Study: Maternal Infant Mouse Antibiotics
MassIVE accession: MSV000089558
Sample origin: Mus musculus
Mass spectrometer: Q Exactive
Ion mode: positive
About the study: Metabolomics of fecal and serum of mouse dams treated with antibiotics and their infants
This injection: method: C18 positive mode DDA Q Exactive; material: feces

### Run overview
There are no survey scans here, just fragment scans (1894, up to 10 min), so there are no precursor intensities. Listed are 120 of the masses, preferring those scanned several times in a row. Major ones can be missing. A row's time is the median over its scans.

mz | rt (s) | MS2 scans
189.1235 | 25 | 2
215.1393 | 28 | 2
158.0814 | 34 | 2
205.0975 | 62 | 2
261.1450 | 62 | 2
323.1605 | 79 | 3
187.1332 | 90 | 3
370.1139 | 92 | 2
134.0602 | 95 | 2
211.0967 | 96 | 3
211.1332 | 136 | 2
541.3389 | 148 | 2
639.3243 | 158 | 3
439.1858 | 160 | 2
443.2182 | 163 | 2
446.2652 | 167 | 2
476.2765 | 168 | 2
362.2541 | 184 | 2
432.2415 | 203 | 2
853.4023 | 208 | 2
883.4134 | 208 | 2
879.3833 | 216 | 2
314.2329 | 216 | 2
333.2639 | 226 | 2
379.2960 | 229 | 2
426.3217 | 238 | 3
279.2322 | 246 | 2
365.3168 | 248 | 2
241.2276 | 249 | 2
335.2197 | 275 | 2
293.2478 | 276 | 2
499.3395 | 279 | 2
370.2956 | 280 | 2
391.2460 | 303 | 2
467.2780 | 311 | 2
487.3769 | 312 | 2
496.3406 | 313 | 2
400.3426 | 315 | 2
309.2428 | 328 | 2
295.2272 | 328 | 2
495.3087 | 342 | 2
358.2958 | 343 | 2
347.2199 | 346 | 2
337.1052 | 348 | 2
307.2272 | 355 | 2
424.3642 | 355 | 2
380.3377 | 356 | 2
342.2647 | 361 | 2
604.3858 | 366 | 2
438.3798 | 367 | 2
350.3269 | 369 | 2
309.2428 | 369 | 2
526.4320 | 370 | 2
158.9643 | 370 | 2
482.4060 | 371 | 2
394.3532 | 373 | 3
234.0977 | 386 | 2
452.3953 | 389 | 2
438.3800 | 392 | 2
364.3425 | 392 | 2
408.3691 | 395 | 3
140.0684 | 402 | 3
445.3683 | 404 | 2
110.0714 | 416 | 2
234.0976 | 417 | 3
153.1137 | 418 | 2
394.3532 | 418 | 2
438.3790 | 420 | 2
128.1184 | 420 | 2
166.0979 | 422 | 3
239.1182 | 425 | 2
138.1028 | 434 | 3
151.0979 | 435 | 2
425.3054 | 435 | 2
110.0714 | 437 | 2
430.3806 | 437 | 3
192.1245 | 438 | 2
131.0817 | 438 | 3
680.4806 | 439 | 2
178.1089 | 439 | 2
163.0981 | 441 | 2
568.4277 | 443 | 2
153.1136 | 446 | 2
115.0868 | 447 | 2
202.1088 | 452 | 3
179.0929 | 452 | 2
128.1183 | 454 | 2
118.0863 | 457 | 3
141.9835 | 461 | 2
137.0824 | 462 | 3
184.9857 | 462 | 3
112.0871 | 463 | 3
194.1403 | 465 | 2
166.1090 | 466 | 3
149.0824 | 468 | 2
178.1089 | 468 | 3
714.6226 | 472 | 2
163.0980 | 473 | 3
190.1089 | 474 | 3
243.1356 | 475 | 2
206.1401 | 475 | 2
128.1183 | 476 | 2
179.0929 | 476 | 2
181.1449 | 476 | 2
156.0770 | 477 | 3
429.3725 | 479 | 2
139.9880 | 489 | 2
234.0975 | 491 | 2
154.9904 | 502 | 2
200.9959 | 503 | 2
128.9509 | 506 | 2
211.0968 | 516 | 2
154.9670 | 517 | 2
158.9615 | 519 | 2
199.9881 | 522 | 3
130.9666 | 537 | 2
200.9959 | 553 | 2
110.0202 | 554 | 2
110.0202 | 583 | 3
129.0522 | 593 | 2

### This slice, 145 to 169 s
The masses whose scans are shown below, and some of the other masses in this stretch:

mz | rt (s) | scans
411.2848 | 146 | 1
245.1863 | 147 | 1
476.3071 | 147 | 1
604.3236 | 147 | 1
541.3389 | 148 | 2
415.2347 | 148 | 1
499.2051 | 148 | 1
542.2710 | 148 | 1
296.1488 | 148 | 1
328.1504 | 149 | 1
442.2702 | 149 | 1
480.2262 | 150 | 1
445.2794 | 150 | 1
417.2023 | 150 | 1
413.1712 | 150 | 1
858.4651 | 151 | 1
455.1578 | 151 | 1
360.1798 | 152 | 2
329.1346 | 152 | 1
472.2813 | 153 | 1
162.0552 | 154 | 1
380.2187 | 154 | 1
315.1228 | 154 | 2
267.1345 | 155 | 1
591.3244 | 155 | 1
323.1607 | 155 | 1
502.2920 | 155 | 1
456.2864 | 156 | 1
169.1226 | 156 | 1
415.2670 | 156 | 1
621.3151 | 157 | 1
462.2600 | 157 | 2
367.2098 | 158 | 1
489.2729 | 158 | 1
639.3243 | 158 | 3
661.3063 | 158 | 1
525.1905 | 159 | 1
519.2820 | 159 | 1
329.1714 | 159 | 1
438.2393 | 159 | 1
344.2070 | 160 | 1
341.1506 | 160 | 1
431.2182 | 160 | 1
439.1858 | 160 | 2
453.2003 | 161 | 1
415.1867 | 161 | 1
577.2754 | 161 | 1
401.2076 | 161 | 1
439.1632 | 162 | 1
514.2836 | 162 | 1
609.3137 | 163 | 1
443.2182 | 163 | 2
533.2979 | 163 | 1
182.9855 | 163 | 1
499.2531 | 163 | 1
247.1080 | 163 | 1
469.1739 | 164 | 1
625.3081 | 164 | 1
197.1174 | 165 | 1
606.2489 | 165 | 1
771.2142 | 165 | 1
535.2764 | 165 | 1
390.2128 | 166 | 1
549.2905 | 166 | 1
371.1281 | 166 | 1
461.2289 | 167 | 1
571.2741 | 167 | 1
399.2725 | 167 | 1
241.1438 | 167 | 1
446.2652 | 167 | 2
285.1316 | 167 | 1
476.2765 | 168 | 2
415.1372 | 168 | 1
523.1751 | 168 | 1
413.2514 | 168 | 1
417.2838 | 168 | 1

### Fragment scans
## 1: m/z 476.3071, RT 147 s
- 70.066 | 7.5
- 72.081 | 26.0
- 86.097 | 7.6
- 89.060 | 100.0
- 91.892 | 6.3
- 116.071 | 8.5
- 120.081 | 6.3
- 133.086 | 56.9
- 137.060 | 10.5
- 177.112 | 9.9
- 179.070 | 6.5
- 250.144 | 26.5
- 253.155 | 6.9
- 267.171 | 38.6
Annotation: Best ion formula, uncertain: C20H46NO11+.
Annotated peaks:
  m/z 250.144 C14H20NO3+
  m/z 179.070 C10H11O3+
  m/z 177.112 C8H17O4+
  m/z 137.060 C8H9O2+
  m/z 133.086 C6H13O3+
  m/z 89.060 C4H9O2+

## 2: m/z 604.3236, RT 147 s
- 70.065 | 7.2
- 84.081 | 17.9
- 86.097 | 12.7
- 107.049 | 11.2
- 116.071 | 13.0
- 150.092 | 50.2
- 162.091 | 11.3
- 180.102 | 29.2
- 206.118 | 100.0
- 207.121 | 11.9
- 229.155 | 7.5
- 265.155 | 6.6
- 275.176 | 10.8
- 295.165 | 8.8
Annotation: Fragments with one fitting formula: 150.092 C9H12NO+, 116.071 C5H10NO2+, 107.049 C7H7O+, 86.097 C5H12N+, 84.081 C5H10N+, 70.065 C4H8N+. Possible markers: 84.081 (lysine or pipecolate immonium). Tentative formulas, best first: C31H46N3O9+ 0.44.

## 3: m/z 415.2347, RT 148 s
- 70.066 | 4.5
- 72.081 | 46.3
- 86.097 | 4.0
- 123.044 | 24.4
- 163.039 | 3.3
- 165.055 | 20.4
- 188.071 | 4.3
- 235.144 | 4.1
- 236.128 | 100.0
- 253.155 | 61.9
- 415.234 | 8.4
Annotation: Best ion formula, uncertain: C22H31N4O4+. A better scan would help confirm this.
Annotated peaks:
  m/z 415.234 C22H31N4O4+ precursor
  m/z 253.155 C13H21N2O3+ (loss of C9H10N2O)
  m/z 236.128 C13H18NO3+ (loss of C9H13N3O)
  m/z 235.144 C13H19N2O2+ (loss of C9H12N2O2)
  m/z 188.071 C11H10NO2+
  m/z 165.055 C9H9O3+
  m/z 123.044 C7H7O2+
  m/z 72.081 C4H10N+
  m/z 70.066 C4H8N+

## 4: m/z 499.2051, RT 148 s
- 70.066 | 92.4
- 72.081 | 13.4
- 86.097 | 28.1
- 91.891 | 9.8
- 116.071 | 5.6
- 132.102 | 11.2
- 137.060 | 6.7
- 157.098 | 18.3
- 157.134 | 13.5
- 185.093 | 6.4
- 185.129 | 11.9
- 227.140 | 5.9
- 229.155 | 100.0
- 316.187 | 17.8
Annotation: Fragments with one fitting formula: 157.134 C8H17N2O+, 157.098 C7H13N2O2+, 132.102 C6H14NO2+, 116.071 C5H10NO2+, 86.097 C5H12N+, 72.081 C4H10N+, 70.066 C4H8N+. Possible markers: 86.097 (leucine or isoleucine immonium), 70.066 (proline immonium). Tentative formulas, best first: C30H31N2O3S+ 0.20.

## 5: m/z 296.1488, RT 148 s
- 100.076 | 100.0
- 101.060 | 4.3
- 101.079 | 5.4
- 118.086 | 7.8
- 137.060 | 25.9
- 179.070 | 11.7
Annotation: C15H22NO5+; most likely C15H21NO5 as [M+H]+. No structure assigned. Class: Phenols.
Structure candidates for C15H21NO5 [M+H]+, most likely first:
  0.20 COc1cc(CCC(=O)NCCCCC(=O)O)ccc1O (in silico)
  0.80 not listed
Annotated peaks:
  m/z 179.070 C10H11O3+ (loss of C5H11NO2)
  m/z 137.060 C8H9O2+ (loss of C7H13NO3)
  m/z 118.086 C5H12NO2+ (loss of C10H10O3)
  m/z 101.060 C5H9O2+ (loss of C10H13NO3)
  m/z 100.076 C5H10NO+ (loss of C10H12O4)

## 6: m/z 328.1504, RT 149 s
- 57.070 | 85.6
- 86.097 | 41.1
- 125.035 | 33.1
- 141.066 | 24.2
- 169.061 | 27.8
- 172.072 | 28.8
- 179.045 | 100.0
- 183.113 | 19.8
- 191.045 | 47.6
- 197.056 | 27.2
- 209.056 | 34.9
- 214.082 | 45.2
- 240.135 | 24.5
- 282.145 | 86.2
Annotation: Best ion formula, uncertain: C14H22N3O6+.
Annotated peaks:
  m/z 282.145 C13H20N3O4+ (loss of CH2O2)
  m/z 240.135 C11H18N3O3+ (loss of C3H4O3)
  m/z 214.082 C8H12N3O4+ (loss of C6H10O2)
  m/z 209.056 C9H9N2O4+ (loss of C5H13NO2)
  m/z 197.056 C8H9N2O4+ (loss of C6H13NO2)
  m/z 183.113 C9H15N2O2+ (loss of C5H7NO4)
  m/z 179.045 C8H7N2O3+ (loss of C6H15NO3)
  m/z 172.072 C6H10N3O3+ (loss of C8H12O3)
  m/z 169.061 C7H9N2O3+ (loss of C7H13NO3)
  m/z 141.066 C6H9N2O2+ (loss of C8H13NO4)
  m/z 125.035 C5H5N2O2+
  m/z 86.097 C5H12N+
  m/z 57.070 C4H9+

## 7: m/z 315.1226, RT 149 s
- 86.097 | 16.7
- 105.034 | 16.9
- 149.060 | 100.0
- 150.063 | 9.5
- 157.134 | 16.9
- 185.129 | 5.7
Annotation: Fragments with one fitting formula: 157.134 C8H17N2O+, 86.097 C5H12N+. Possible markers: 86.097 (leucine or isoleucine immonium).

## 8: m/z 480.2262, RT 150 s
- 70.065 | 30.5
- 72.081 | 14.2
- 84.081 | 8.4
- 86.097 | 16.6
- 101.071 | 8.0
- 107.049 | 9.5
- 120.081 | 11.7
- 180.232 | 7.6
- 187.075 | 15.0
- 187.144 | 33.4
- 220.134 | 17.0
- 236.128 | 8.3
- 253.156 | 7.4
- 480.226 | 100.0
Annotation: Fragments with one fitting formula: 120.081 C8H10N+, 107.049 C7H7O+, 101.071 C4H9N2O+, 86.097 C5H12N+, 84.081 C5H10N+, 72.081 C4H10N+, 70.065 C4H8N+. Possible markers: 120.081 (phenylalanine immonium), 86.097 (leucine or isoleucine immonium), 84.081 (lysine or pipecolate immonium).

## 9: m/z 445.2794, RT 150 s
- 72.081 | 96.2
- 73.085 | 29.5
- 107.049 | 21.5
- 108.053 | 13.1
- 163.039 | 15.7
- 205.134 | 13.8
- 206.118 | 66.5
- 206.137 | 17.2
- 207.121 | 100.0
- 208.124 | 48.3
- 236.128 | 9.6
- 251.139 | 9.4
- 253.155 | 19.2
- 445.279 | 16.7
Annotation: Fragments with one fitting formula: 107.049 C7H7O+, 72.081 C4H10N+.

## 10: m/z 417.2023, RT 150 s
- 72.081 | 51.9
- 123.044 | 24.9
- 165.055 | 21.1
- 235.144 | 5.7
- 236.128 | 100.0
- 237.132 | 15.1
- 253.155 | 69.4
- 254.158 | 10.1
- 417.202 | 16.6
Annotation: C22H29N2O6+; most likely C22H28N2O6 as [M+H]+. No structure assigned.
Structure candidates for C22H28N2O6 [M+H]+, most likely first:
  0.20 O=C(CCc1ccc(O)c(O)c1)NCCCCNC(=O)CCc1ccc(O)c(O)c1 (in silico)
  0.04 O=C(CCc1ccc(O)cc1O)NCCCCNC(=O)CCc1ccc(O)cc1O
  0.76 not listed
Annotated peaks:
  m/z 417.202 C22H29N2O6+ precursor
  m/z 253.155 C13H21N2O3+ (loss of C9H8O3)
  m/z 236.128 C13H18NO3+ (loss of C9H11NO3)
  m/z 235.144 C13H19N2O2+ (loss of C9H10O4)
  m/z 165.055 C9H9O3+
  m/z 123.044 C7H7O2+
  m/z 72.081 C4H10N+

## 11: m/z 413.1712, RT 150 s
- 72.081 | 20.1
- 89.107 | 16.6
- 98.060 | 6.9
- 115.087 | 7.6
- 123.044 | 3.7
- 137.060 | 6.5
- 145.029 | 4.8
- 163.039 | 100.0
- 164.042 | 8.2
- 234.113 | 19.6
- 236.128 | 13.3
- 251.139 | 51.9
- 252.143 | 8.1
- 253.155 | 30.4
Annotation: Tentatively Dicaffeoylputrescine, O=C(C=Cc1ccc(O)c(O)c1)NCCCCNC(=O)C=Cc1ccc(O)c(O)c1 (C22H24N2O6, [M+H]+).
Structure candidates for C22H24N2O6 [M+H]+, most likely first:
  0.63 Dicaffeoylputrescine, O=C(C=Cc1ccc(O)c(O)c1)NCCCCNC(=O)C=Cc1ccc(O)c(O)c1
  0.37 not listed
Annotated peaks:
  m/z 251.139 C13H19N2O3+ (loss of C9H6O3)
  m/z 236.128 C13H18NO3+ (loss of C9H7NO3)
  m/z 234.113 C13H16NO3+ (loss of C9H9NO3)
  m/z 163.039 C9H7O3+
  m/z 145.029 C9H5O2+
  m/z 137.060 C8H9O2+
  m/z 115.087 C5H11N2O+
  m/z 98.060 C5H8NO+
  m/z 89.107 C4H13N2+
  m/z 72.081 C4H10N+

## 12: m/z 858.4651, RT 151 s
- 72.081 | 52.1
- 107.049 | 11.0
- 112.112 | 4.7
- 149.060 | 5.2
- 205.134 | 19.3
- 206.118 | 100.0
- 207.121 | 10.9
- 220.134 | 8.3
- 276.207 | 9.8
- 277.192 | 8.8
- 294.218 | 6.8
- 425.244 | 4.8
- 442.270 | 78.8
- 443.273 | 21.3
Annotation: Fragments with one fitting formula: 107.049 C7H7O+, 72.081 C4H10N+.

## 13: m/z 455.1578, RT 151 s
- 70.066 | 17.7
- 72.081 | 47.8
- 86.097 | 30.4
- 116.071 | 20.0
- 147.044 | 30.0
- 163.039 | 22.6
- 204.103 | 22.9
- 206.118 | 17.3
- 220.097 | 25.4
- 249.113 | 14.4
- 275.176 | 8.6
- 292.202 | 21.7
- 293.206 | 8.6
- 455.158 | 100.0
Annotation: Appears at about the same time as scan 10, and together they fit one molecule, C22H28N2O6, as [M+H]+ there and [M+K]+ here. The ion is then C22H28KN2O6+.
Annotated peaks:
  m/z 455.158 C22H28KN2O6+ precursor
  m/z 275.176 C16H23N2O2+ (loss of C6H5KO4)
  m/z 249.113 C14H17O4+
  m/z 220.097 C12H14NO3+
  m/z 206.118 C12H16NO2+
  m/z 204.103 C12H14NO2+
  m/z 163.039 C9H7O3+
  m/z 147.044 C9H7O2+
  m/z 116.071 C5H10NO2+
  m/z 86.097 C5H12N+
  m/z 72.081 C4H10N+
  m/z 70.066 C4H8N+

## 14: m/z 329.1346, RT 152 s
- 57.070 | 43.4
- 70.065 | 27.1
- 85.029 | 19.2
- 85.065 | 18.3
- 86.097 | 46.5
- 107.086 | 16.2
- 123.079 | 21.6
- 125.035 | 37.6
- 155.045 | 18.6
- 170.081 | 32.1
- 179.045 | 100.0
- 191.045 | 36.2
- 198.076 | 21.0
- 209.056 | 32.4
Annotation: C14H21N2O7+; most likely C14H20N2O7 as [M+H]+. No structure assigned.
Structure candidates for C14H20N2O7 [M+H]+, most likely first:
  0.06 CC(C)(C)C(=O)n1cc(C2OC(CO)C(O)C2O)c(=O)[nH]c1=O
  0.05 CC(C)(C)C(=O)C1(c2c[nH]c(=O)[nH]c2=O)OC(CO)C(O)C1O
  0.89 not listed
Annotated peaks:
  m/z 209.056 C9H9N2O4+ (loss of C5H12O3)
  m/z 198.076 C9H12NO4+ (loss of C5H9NO3)
  m/z 179.045 C8H7N2O3+ (loss of C6H14O4)
  m/z 170.081 C8H12NO3+ (loss of C6H9NO4)
  m/z 155.045 C6H7N2O3+ (loss of C8H14O4)
  m/z 125.035 C5H5N2O2+
  m/z 107.086 C8H11+
  m/z 86.097 C5H12N+
  m/z 85.065 C5H9O+
  m/z 85.029 C4H5O2+
  m/z 70.065 C4H8N+
  m/z 57.070 C4H9+

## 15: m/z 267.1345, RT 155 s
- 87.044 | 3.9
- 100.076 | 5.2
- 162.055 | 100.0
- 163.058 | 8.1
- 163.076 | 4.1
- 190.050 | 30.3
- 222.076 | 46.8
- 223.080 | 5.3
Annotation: Ion formula C13H19N2O4+; adduct and structure open.
Annotated peaks:
  m/z 222.076 C11H12NO4+ (loss of C2H7N)
  m/z 190.050 C10H8NO3+
  m/z 163.076 C10H11O2+ (loss of C3H8N2O2)
  m/z 162.055 C9H8NO2+ (loss of C4H11NO2)
  m/z 100.076 C5H10NO+ (loss of C8H9NO3)

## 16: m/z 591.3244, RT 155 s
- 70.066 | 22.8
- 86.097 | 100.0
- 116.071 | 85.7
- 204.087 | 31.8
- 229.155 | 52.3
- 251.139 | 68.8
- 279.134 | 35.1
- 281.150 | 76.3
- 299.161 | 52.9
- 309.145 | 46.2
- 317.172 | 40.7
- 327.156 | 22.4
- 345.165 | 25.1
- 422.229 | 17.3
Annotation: C26H47N4O11+; most likely C26H46N4O11 as [M+H]+. No structure assigned.
Annotated peaks:
  m/z 345.165 C15H25N2O7+
  m/z 327.156 C15H23N2O6+
  m/z 317.172 C14H25N2O6+
  m/z 309.145 C15H21N2O5+
  m/z 299.161 C14H23N2O5+
  m/z 281.150 C14H21N2O4+
  m/z 279.134 C14H19N2O4+
  m/z 251.139 C13H19N2O3+
  m/z 229.155 C11H21N2O3+
  m/z 204.087 C8H14NO5+
  m/z 116.071 C5H10NO2+
  m/z 86.097 C5H12N+
  m/z 70.066 C4H8N+

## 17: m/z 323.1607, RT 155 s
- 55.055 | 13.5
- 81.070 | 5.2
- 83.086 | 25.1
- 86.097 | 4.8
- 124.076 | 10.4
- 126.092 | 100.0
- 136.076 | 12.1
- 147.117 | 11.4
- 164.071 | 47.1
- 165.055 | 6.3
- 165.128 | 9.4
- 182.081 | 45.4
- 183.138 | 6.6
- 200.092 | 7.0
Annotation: Best ion formula, uncertain: C16H23N2O5+. This spectrum alone may not be enough to confirm it.
Annotated peaks:
  m/z 200.092 C9H14NO4+ (loss of C7H9NO)
  m/z 183.138 C11H19O2+ (loss of C5H4N2O3)
  m/z 182.081 C9H12NO3+ (loss of C7H11NO2)
  m/z 165.128 C11H17O+ (loss of C5H6N2O4)
  m/z 165.055 C9H9O3+ (loss of C7H14N2O2)
  m/z 164.071 C9H10NO2+ (loss of C7H13NO3)
  m/z 147.117 C11H15+ (loss of C5H8N2O5)
  m/z 136.076 C8H10NO+ (loss of C8H13NO4)
  m/z 126.092 C7H12NO+ (loss of C9H11NO4)
  m/z 124.076 C7H10NO+ (loss of C9H13NO4)
  m/z 86.097 C5H12N+
  m/z 83.086 C6H11+
  m/z 81.070 C6H9+
  m/z 55.055 C4H7+

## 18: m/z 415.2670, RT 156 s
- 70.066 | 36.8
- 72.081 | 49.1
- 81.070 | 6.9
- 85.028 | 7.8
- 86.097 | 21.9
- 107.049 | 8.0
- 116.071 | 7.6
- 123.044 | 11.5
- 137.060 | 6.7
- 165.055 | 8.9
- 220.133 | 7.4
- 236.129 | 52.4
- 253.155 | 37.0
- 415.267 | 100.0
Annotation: Fragments with one fitting formula: 123.044 C7H7O2+, 116.071 C5H10NO2+, 107.049 C7H7O+, 86.097 C5H12N+, 85.028 C4H5O2+, 81.070 C6H9+, 72.081 C4H10N+, 70.066 C4H8N+. Possible markers: 86.097 (leucine or isoleucine immonium), 70.066 (proline immonium).

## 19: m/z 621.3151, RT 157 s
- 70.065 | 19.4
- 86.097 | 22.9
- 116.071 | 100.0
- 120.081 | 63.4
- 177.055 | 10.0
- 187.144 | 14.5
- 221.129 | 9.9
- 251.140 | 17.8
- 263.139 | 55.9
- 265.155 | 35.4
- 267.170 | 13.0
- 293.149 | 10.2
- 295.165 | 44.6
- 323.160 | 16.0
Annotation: C30H45N4O10+; most likely C30H44N4O10 as [M+H]+. No structure assigned.
Annotated peaks:
  m/z 323.160 C16H23N2O5+
  m/z 295.165 C15H23N2O4+
  m/z 293.149 C15H21N2O4+
  m/z 267.170 C14H23N2O3+
  m/z 265.155 C14H21N2O3+
  m/z 263.139 C14H19N2O3+
  m/z 251.140 C13H19N2O3+
  m/z 221.129 C12H17N2O2+
  m/z 187.144 C9H19N2O2+
  m/z 177.055 C10H9O3+
  m/z 120.081 C8H10N+
  m/z 116.071 C5H10NO2+
  m/z 86.097 C5H12N+
  m/z 70.065 C4H8N+

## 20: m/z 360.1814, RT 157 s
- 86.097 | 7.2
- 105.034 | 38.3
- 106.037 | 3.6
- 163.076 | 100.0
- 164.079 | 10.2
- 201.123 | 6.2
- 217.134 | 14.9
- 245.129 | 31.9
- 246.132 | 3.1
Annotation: Tentatively Di(propylene glycol) dibenzoate, CC(COCC(C)OC(=O)c1ccccc1)OC(=O)c1ccccc1 (C20H22O5, [M+NH4]+). Class: Benzene and substituted derivatives.
Structure candidates for C20H22O5 [M+NH4]+, most likely first:
  0.59 Di(propylene glycol) dibenzoate, CC(COCC(C)OC(=O)c1ccccc1)OC(=O)c1ccccc1
  0.14 2-(2-benzoyloxypropoxy)propyl benzoate, CC(COC(=O)c1ccccc1)OCC(C)OC(=O)c1ccccc1
  0.06 2-(1-benzoyloxypropan-2-yloxy)propyl benzoate, CC(COC(=O)c1ccccc1)OC(C)COC(=O)c1ccccc1
  0.04 3-(3-benzoyloxypropoxy)propyl benzoate, O=C(OCCCOCCCOC(=O)c1ccccc1)c1ccccc1
  0.17 not listed
Annotated peaks:
  m/z 163.076 C10H11O2+ (loss of C10H15NO3)
  m/z 105.034 C7H5O+

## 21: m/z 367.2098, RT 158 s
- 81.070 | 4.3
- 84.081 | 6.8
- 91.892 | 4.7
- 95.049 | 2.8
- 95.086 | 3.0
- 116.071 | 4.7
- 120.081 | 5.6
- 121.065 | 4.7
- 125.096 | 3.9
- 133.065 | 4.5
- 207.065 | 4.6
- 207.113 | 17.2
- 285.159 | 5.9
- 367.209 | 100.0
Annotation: Fragments with one fitting formula: 125.096 C8H13O+, 121.065 C8H9O+, 120.081 C8H10N+, 116.071 C5H10NO2+, 95.086 C7H11+, 95.049 C6H7O+, 84.081 C5H10N+, 81.070 C6H9+. Possible markers: 120.081 (phenylalanine immonium), 84.081 (lysine or pipecolate immonium).

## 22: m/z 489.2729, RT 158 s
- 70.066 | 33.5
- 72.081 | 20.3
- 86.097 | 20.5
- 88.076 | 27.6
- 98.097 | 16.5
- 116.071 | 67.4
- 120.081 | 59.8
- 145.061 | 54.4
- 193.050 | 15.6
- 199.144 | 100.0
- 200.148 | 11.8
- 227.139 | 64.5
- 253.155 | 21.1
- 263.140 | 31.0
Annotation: Best ion formula, uncertain: C25H37N4O6+.
Annotated peaks:
  m/z 263.140 C14H19N2O3+
  m/z 253.155 C13H21N2O3+
  m/z 227.139 C11H19N2O3+
  m/z 199.144 C10H19N2O2+
  m/z 193.050 C10H9O4+
  m/z 145.061 C5H9N2O3+
  m/z 120.081 C8H10N+
  m/z 116.071 C5H10NO2+
  m/z 98.097 C6H12N+
  m/z 88.076 C4H10NO+
  m/z 86.097 C5H12N+
  m/z 72.081 C4H10N+
  m/z 70.066 C4H8N+

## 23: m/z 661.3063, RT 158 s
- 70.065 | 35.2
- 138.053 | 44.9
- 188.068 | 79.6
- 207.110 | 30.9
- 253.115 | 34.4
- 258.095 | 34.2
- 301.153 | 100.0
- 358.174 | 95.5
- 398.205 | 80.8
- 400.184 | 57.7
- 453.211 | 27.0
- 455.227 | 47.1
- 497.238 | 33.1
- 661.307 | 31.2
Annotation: C30H46N4NaO11+; most likely C30H46N4O11 as [M+Na]+. No structure assigned. Class: Carboxylic acids and derivatives.
Structure candidates for C30H46N4O11 [M+Na]+, most likely first:
  0.15 CC(C)CC(NC(=O)C(NCC(=O)C(O)C(O)C(O)CO)C(C)O)C(=O)NC(Cc1ccccc1)C(=O)N1CCCC1C(=O)O (in silico)
  0.85 not listed
Annotated peaks:
  m/z 661.307 C30H46N4NaO11+ precursor
  m/z 400.184 C19H27N3NaO5+
  m/z 398.205 C20H29N3NaO4+
  m/z 358.174 C17H25N3NaO4+
  m/z 301.153 C15H22N2NaO3+
  m/z 258.095 C9H17NNaO6+
  m/z 207.110 C9H16N2NaO2+
  m/z 188.068 C9H11NNaO2+
  m/z 138.053 C5H9NNaO2+
  m/z 70.065 C4H8N+

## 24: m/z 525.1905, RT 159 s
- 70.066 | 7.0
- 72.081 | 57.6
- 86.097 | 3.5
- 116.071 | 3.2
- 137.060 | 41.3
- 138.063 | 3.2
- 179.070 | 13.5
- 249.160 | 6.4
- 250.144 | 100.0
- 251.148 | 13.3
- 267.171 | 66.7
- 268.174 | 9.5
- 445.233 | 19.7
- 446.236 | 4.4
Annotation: C24H33N2O9S+; most likely C24H32N2O9S as [M+H]+. No structure assigned.
Structure candidates for C24H32N2O9S [M+H]+, most likely first:
  0.22 COc1cc(CCC(=O)NCCCCNC(=O)CCc2ccc(OS(=O)(=O)O)c(OC)c2)ccc1O (in silico)
  0.78 not listed
Annotated peaks:
  m/z 445.233 C24H33N2O6+ (loss of SO3)
  m/z 267.171 C14H23N2O3+
  m/z 250.144 C14H20NO3+
  m/z 249.160 C14H21N2O2+
  m/z 179.070 C10H11O3+
  m/z 137.060 C8H9O2+
  m/z 72.081 C4H10N+
  m/z 70.066 C4H8N+

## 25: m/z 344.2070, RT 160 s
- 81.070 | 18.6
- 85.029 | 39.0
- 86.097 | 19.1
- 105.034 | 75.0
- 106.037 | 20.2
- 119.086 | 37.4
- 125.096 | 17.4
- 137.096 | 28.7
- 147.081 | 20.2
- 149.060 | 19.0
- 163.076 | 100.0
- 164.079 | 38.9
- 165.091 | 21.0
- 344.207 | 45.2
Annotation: Tentatively the lipid CAR 10:2;O2 (C17H29NO6, [M+H]+).
Annotated peaks:
  m/z 344.207 C17H30NO6+ precursor
  m/z 165.091 C10H13O2+ (loss of C7H17NO4)
  m/z 163.076 C10H11O2+
  m/z 149.060 C9H9O2+
  m/z 147.081 C10H11O+
  m/z 137.096 C9H13O+
  m/z 125.096 C8H13O+
  m/z 119.086 C9H11+
  m/z 105.034 C7H5O+
  m/z 86.097 C5H12N+
  m/z 85.029 C4H5O2+
  m/z 81.070 C6H9+

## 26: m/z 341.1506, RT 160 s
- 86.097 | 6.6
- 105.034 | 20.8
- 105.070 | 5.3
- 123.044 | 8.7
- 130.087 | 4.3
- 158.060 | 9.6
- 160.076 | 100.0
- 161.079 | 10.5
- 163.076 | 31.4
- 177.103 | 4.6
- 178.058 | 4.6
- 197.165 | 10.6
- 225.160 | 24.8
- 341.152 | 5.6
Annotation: Best ion formula, uncertain: C19H21N2O4+. A better scan would help confirm this.
Structure candidates for C19H20N2O4 [M+H]+, most likely first:
  0.29 O=C(CCc1ccc(O)c(O)c1)NCCc1c[nH]c2ccc(O)cc12
  0.04 O=C(CCc1ccc(O)c(O)c1)NCCc1c[nH]c2c(O)cccc12
  0.67 not listed
Annotated peaks:
  m/z 341.152 C19H21N2O4+ precursor
  m/z 177.103 C10H13N2O+ (loss of C9H8O3)
  m/z 163.076 C10H11O2+ (loss of C9H10N2O2)
  m/z 160.076 C10H10NO+ (loss of C9H11NO3)
  m/z 158.060 C10H8NO+ (loss of C9H13NO3)
  m/z 130.087 C6H12NO2+
  m/z 123.044 C7H7O2+
  m/z 105.070 C8H9+
  m/z 105.034 C7H5O+
  m/z 86.097 C5H12N+

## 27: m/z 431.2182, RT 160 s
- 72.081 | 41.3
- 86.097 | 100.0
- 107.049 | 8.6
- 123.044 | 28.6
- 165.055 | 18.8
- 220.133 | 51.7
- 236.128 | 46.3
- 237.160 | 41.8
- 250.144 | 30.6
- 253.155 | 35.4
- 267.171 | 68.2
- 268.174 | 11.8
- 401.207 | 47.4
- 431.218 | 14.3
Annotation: C23H31N2O6+; most likely C23H30N2O6 as [M+H]+. No structure assigned.
Annotated peaks:
  m/z 431.218 C23H31N2O6+ precursor
  m/z 401.207 C22H29N2O5+ (loss of CH2O)
  m/z 267.171 C14H23N2O3+ (loss of C9H8O3)
  m/z 253.155 C13H21N2O3+ (loss of C10H10O3)
  m/z 250.144 C14H20NO3+ (loss of C9H11NO3)
  m/z 237.160 C13H21N2O2+ (loss of C10H10O4)
  m/z 236.128 C13H18NO3+ (loss of C10H13NO3)
  m/z 220.133 C13H18NO2+
  m/z 165.055 C9H9O3+
  m/z 123.044 C7H7O2+
  m/z 107.049 C7H7O+
  m/z 86.097 C5H12N+
  m/z 72.081 C4H10N+

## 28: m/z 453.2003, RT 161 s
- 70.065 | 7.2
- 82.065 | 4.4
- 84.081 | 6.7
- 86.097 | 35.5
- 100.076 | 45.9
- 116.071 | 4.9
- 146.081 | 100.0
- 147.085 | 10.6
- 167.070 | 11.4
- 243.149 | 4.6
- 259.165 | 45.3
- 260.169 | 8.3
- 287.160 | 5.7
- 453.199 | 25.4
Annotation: Elutes with scan 27, and the two masses fit one molecule, C23H30N2O6, as [M+H]+ there and [M+Na]+ here. The ion is then C23H30N2NaO6+.
Annotated peaks:
  m/z 453.199 C23H30N2NaO6+ precursor
  m/z 287.160 C13H23N2O5+ (loss of C10H7NaO)
  m/z 259.165 C12H23N2O4+ (loss of C11H7NaO2)
  m/z 243.149 C15H19N2O+
  m/z 167.070 C9H11O3+
  m/z 146.081 C6H12NO3+
  m/z 116.071 C5H10NO2+
  m/z 100.076 C5H10NO+
  m/z 86.097 C5H12N+
  m/z 84.081 C5H10N+
  m/z 82.065 C5H8N+
  m/z 70.065 C4H8N+

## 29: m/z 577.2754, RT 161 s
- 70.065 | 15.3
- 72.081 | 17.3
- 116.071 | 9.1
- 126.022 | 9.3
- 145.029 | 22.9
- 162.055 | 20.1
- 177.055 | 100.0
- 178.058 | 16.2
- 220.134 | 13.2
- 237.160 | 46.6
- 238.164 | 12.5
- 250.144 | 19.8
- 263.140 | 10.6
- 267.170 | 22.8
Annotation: Fragments with one fitting formula: 116.071 C5H10NO2+, 72.081 C4H10N+, 70.065 C4H8N+. Possible markers: 70.065 (proline immonium). Tentative formulas, best first: C29H41N2O10+ 0.15.

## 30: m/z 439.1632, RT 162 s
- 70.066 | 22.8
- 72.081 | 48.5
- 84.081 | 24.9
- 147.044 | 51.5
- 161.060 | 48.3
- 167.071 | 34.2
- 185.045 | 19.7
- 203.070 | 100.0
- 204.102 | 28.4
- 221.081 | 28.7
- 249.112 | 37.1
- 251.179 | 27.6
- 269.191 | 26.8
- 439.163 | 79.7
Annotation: Fragments with one fitting formula: 167.071 C9H11O3+, 84.081 C5H10N+, 72.081 C4H10N+, 70.066 C4H8N+. Possible markers: 84.081 (lysine or pipecolate immonium), 70.066 (proline immonium). Tentative formulas, best first: C21H28ClN2O6+ 0.14.

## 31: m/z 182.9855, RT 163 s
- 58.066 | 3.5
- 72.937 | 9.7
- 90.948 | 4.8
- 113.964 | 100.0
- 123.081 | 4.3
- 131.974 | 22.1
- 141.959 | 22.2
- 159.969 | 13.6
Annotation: Likely inorganic or metal-containing ion.

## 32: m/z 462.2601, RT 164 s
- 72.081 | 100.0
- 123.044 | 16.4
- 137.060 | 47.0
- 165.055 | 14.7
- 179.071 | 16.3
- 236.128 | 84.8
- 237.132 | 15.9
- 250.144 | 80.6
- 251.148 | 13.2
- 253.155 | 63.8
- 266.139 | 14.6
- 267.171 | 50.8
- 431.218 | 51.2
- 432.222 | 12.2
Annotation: [M+NH4]+ of C24H32N2O6; a weak lead is JBIR-94, COc1cc(CCC(=O)NCCCCNC(=O)CCc2ccc(O)c(OC)c2)ccc1O or something close to it.
Structure candidates for C24H32N2O6 [M+NH4]+, most likely first:
  0.19 JBIR-94, COc1cc(CCC(=O)NCCCCNC(=O)CCc2ccc(O)c(OC)c2)ccc1O
  0.05 COc1ccc(CCC(=O)NCCCCNC(=O)CCc2ccc(OC)c(O)c2)cc1O (in silico)
  0.76 not listed
Annotated peaks:
  m/z 431.218 C23H31N2O6+ (loss of CH5N)
  m/z 267.171 C14H23N2O3+ (loss of C10H13NO3)
  m/z 266.139 C14H20NO4+ (loss of C10H16N2O2)
  m/z 253.155 C13H21N2O3+
  m/z 250.144 C14H20NO3+
  m/z 236.128 C13H18NO3+
  m/z 179.071 C10H11O3+
  m/z 165.055 C9H9O3+
  m/z 137.060 C8H9O2+
  m/z 123.044 C7H7O2+
  m/z 72.081 C4H10N+

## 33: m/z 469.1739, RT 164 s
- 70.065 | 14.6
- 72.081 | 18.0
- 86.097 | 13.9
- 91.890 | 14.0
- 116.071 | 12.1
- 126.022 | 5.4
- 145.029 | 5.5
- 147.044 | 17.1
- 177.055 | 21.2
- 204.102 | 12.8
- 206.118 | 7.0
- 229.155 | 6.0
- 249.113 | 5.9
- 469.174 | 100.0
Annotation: Elutes with scan 27, and together they fit one molecule, C23H30N2O6, as [M+H]+ there and [M+K]+ here. That would make the ion C23H30KN2O6+.
Annotated peaks:
  m/z 469.174 C23H30KN2O6+ precursor
  m/z 249.113 C14H17O4+
  m/z 229.155 C11H21N2O3+
  m/z 206.118 C12H16NO2+
  m/z 204.102 C12H14NO2+
  m/z 177.055 C10H9O3+
  m/z 147.044 C9H7O2+
  m/z 145.029 C9H5O2+
  m/z 116.071 C5H10NO2+
  m/z 86.097 C5H12N+
  m/z 72.081 C4H10N+
  m/z 70.065 C4H8N+

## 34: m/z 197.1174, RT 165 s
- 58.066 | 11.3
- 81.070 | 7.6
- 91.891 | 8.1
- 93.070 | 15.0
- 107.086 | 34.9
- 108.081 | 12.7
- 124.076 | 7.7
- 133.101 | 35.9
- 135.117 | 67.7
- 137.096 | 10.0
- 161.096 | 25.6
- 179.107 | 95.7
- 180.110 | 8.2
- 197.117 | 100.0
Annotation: [M+H]+ of C11H16O3, probably Loliolide, CC1(C)CC(O)CC2(C)OC(=O)C=C12. Class: Benzofurans.
Structure candidates for C11H16O3 [M+H]+, most likely first:
  0.82 Loliolide, CC1(C)CC(O)CC2(C)OC(=O)C=C12
  0.18 not listed
Annotated peaks:
  m/z 197.117 C11H17O3+ precursor
  m/z 179.107 C11H15O2+ (loss of H2O)
  m/z 161.096 C11H13O+ (loss of 2 H2O)
  m/z 137.096 C9H13O+ (loss of C2H4O2)
  m/z 135.117 C10H15+ (loss of CH2O3)
  m/z 133.101 C10H13+ (loss of CH2O2 + H2O)
  m/z 107.086 C8H11+ (loss of C3H6O3)
  m/z 93.070 C7H9+ (loss of C4H8O3)
  m/z 81.070 C6H9+ (loss of C5H8O3)

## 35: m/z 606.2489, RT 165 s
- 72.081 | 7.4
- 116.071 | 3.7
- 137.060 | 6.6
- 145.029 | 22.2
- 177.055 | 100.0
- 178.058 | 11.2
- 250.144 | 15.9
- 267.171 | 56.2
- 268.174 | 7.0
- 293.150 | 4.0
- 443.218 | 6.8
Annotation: Fragments with one fitting formula: 72.081 C4H10N+. Tentative formulas, best first: C29H40N3O9S+ 0.20.

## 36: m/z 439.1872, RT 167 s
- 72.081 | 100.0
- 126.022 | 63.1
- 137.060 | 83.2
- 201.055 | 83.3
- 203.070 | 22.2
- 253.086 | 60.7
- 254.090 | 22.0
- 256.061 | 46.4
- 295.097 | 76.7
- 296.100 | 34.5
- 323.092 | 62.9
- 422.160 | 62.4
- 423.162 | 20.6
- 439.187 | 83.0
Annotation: C24H27N2O6+; most likely C24H26N2O6 as [M+H]+. No structure assigned. A better scan would help confirm this.
Annotated peaks:
  m/z 439.187 C24H27N2O6+ precursor
  m/z 422.160 C24H24NO6+ (loss of NH3)
  m/z 323.092 C19H15O5+ (loss of C5H12N2O)
  m/z 295.097 C18H15O4+ (loss of C6H12N2O2)
  m/z 256.061 C14H10NO4+ (loss of C10H17NO2)
  m/z 253.086 C16H13O3+ (loss of C8H14N2O3)
  m/z 203.070 C12H11O3+
  m/z 201.055 C12H9O3+
  m/z 137.060 C8H9O2+
  m/z 72.081 C4H10N+

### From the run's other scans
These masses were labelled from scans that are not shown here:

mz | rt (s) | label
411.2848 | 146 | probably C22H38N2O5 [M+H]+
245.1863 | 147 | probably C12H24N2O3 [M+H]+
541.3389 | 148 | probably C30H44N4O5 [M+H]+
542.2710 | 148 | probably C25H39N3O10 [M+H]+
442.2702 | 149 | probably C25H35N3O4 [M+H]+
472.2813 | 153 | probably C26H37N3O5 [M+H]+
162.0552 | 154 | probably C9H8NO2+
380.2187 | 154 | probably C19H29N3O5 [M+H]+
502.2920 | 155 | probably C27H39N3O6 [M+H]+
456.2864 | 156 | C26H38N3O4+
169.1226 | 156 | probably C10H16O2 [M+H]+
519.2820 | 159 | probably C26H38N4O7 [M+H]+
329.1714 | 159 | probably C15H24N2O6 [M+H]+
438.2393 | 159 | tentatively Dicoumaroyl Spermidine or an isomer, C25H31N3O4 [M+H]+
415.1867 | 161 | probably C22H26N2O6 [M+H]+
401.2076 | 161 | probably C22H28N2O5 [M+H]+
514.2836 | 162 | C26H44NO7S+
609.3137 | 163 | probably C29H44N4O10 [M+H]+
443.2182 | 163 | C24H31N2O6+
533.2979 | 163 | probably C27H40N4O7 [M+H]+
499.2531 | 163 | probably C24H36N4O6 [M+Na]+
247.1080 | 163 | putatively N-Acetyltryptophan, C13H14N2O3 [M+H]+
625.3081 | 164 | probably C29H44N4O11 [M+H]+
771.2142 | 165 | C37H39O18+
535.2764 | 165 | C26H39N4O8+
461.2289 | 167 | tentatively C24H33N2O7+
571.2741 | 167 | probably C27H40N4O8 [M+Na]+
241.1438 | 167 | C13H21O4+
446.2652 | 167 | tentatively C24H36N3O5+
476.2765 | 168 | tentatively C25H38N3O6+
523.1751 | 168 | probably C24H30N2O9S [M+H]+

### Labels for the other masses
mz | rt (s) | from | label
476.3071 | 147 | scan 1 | tentatively C20H46NO11+
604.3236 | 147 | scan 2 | unassigned
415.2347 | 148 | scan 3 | tentatively C22H31N4O4+
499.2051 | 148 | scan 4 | unassigned
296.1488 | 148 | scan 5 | probably C15H21NO5 [M+H]+
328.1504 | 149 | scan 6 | tentatively C14H22N3O6+
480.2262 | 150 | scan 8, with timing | probably [M+K]+ of the molecule that gives 442.2702 (C25H35N3O4)
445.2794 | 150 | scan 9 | unassigned
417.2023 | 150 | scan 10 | probably C22H28N2O6 [M+H]+
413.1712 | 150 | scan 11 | tentatively Dicaffeoylputrescine, C22H24N2O6 [M+H]+
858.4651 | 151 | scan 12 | unassigned
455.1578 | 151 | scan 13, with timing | probably [M+K]+ of the molecule that gives 417.2023 (C22H28N2O6)
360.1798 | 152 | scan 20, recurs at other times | tentatively Di(propylene glycol) dibenzoate, C20H22O5 [M+NH4]+, usually a lab contaminant (perhaps background, or a peak's tail)
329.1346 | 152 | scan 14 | probably C14H20N2O7 [M+H]+
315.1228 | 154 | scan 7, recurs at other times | unassigned (perhaps background, or a peak's tail)
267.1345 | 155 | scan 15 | C13H19N2O4+
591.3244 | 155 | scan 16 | probably C26H46N4O11 [M+H]+
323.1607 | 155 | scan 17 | tentatively C16H23N2O5+
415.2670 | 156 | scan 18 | unassigned
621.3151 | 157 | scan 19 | probably C30H44N4O10 [M+H]+
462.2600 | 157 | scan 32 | tentatively JBIR-94 or an isomer, C24H32N2O6 [M+NH4]+
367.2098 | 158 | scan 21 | unassigned
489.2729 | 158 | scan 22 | tentatively C25H37N4O6+
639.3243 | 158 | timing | probably [M+H]+ of the molecule that gives 661.3063 (C30H46N4O11)
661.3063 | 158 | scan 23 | probably C30H46N4O11 [M+Na]+
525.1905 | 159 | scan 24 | probably C24H32N2O9S [M+H]+
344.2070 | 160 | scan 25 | tentatively CAR 10:2;O2, C17H29NO6 [M+H]+
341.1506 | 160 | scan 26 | tentatively C19H21N2O4+
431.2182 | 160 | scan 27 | probably C23H30N2O6 [M+H]+
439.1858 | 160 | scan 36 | probably C24H26N2O6 [M+H]+
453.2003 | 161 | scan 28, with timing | probably [M+Na]+ of the molecule that gives 431.2182 (C23H30N2O6)
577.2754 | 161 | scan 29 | unassigned
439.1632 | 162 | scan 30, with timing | probably [M+K]+ of the molecule that gives 401.2076 (C22H28N2O5)
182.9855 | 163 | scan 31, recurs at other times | probably an inorganic or metal-containing ion (perhaps background, or a peak's tail)
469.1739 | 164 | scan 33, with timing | probably [M+K]+ of the molecule that gives 431.2182 (C23H30N2O6)
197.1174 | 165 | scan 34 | likely Loliolide, C11H16O3 [M+H]+
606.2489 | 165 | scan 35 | unassigned
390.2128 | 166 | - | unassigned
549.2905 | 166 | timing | probably [M+H]+ of the molecule that gives 571.2741 (C27H40N4O8)
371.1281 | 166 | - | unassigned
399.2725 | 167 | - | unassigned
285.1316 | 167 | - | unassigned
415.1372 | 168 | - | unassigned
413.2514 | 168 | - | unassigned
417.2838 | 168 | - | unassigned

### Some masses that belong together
- At 149 s, 2 masses probably come from one molecule, C25H35N3O4: 442.2702 [M+H]+ and 480.2262 [M+K]+.
- At 150 s, 2 masses probably come from one molecule, C22H28N2O6: 417.2023 [M+H]+ and 455.1578 [M+K]+.
- At 158 s, 2 masses probably come from one molecule, C30H46N4O11: 661.3063 [M+Na]+ and 639.3243 [M+H]+.
- At 160 s, 3 masses probably come from one molecule, C23H30N2O6: 431.2182 [M+H]+, 453.2003 [M+Na]+ and 469.1739 [M+K]+.
- At 161 s, 2 masses probably come from one molecule, C22H28N2O5: 401.2076 [M+H]+ and 439.1632 [M+K]+.
- At 167 s, 2 masses probably come from one molecule, C27H40N4O8: 571.2741 [M+Na]+ and 549.2905 [M+H]+.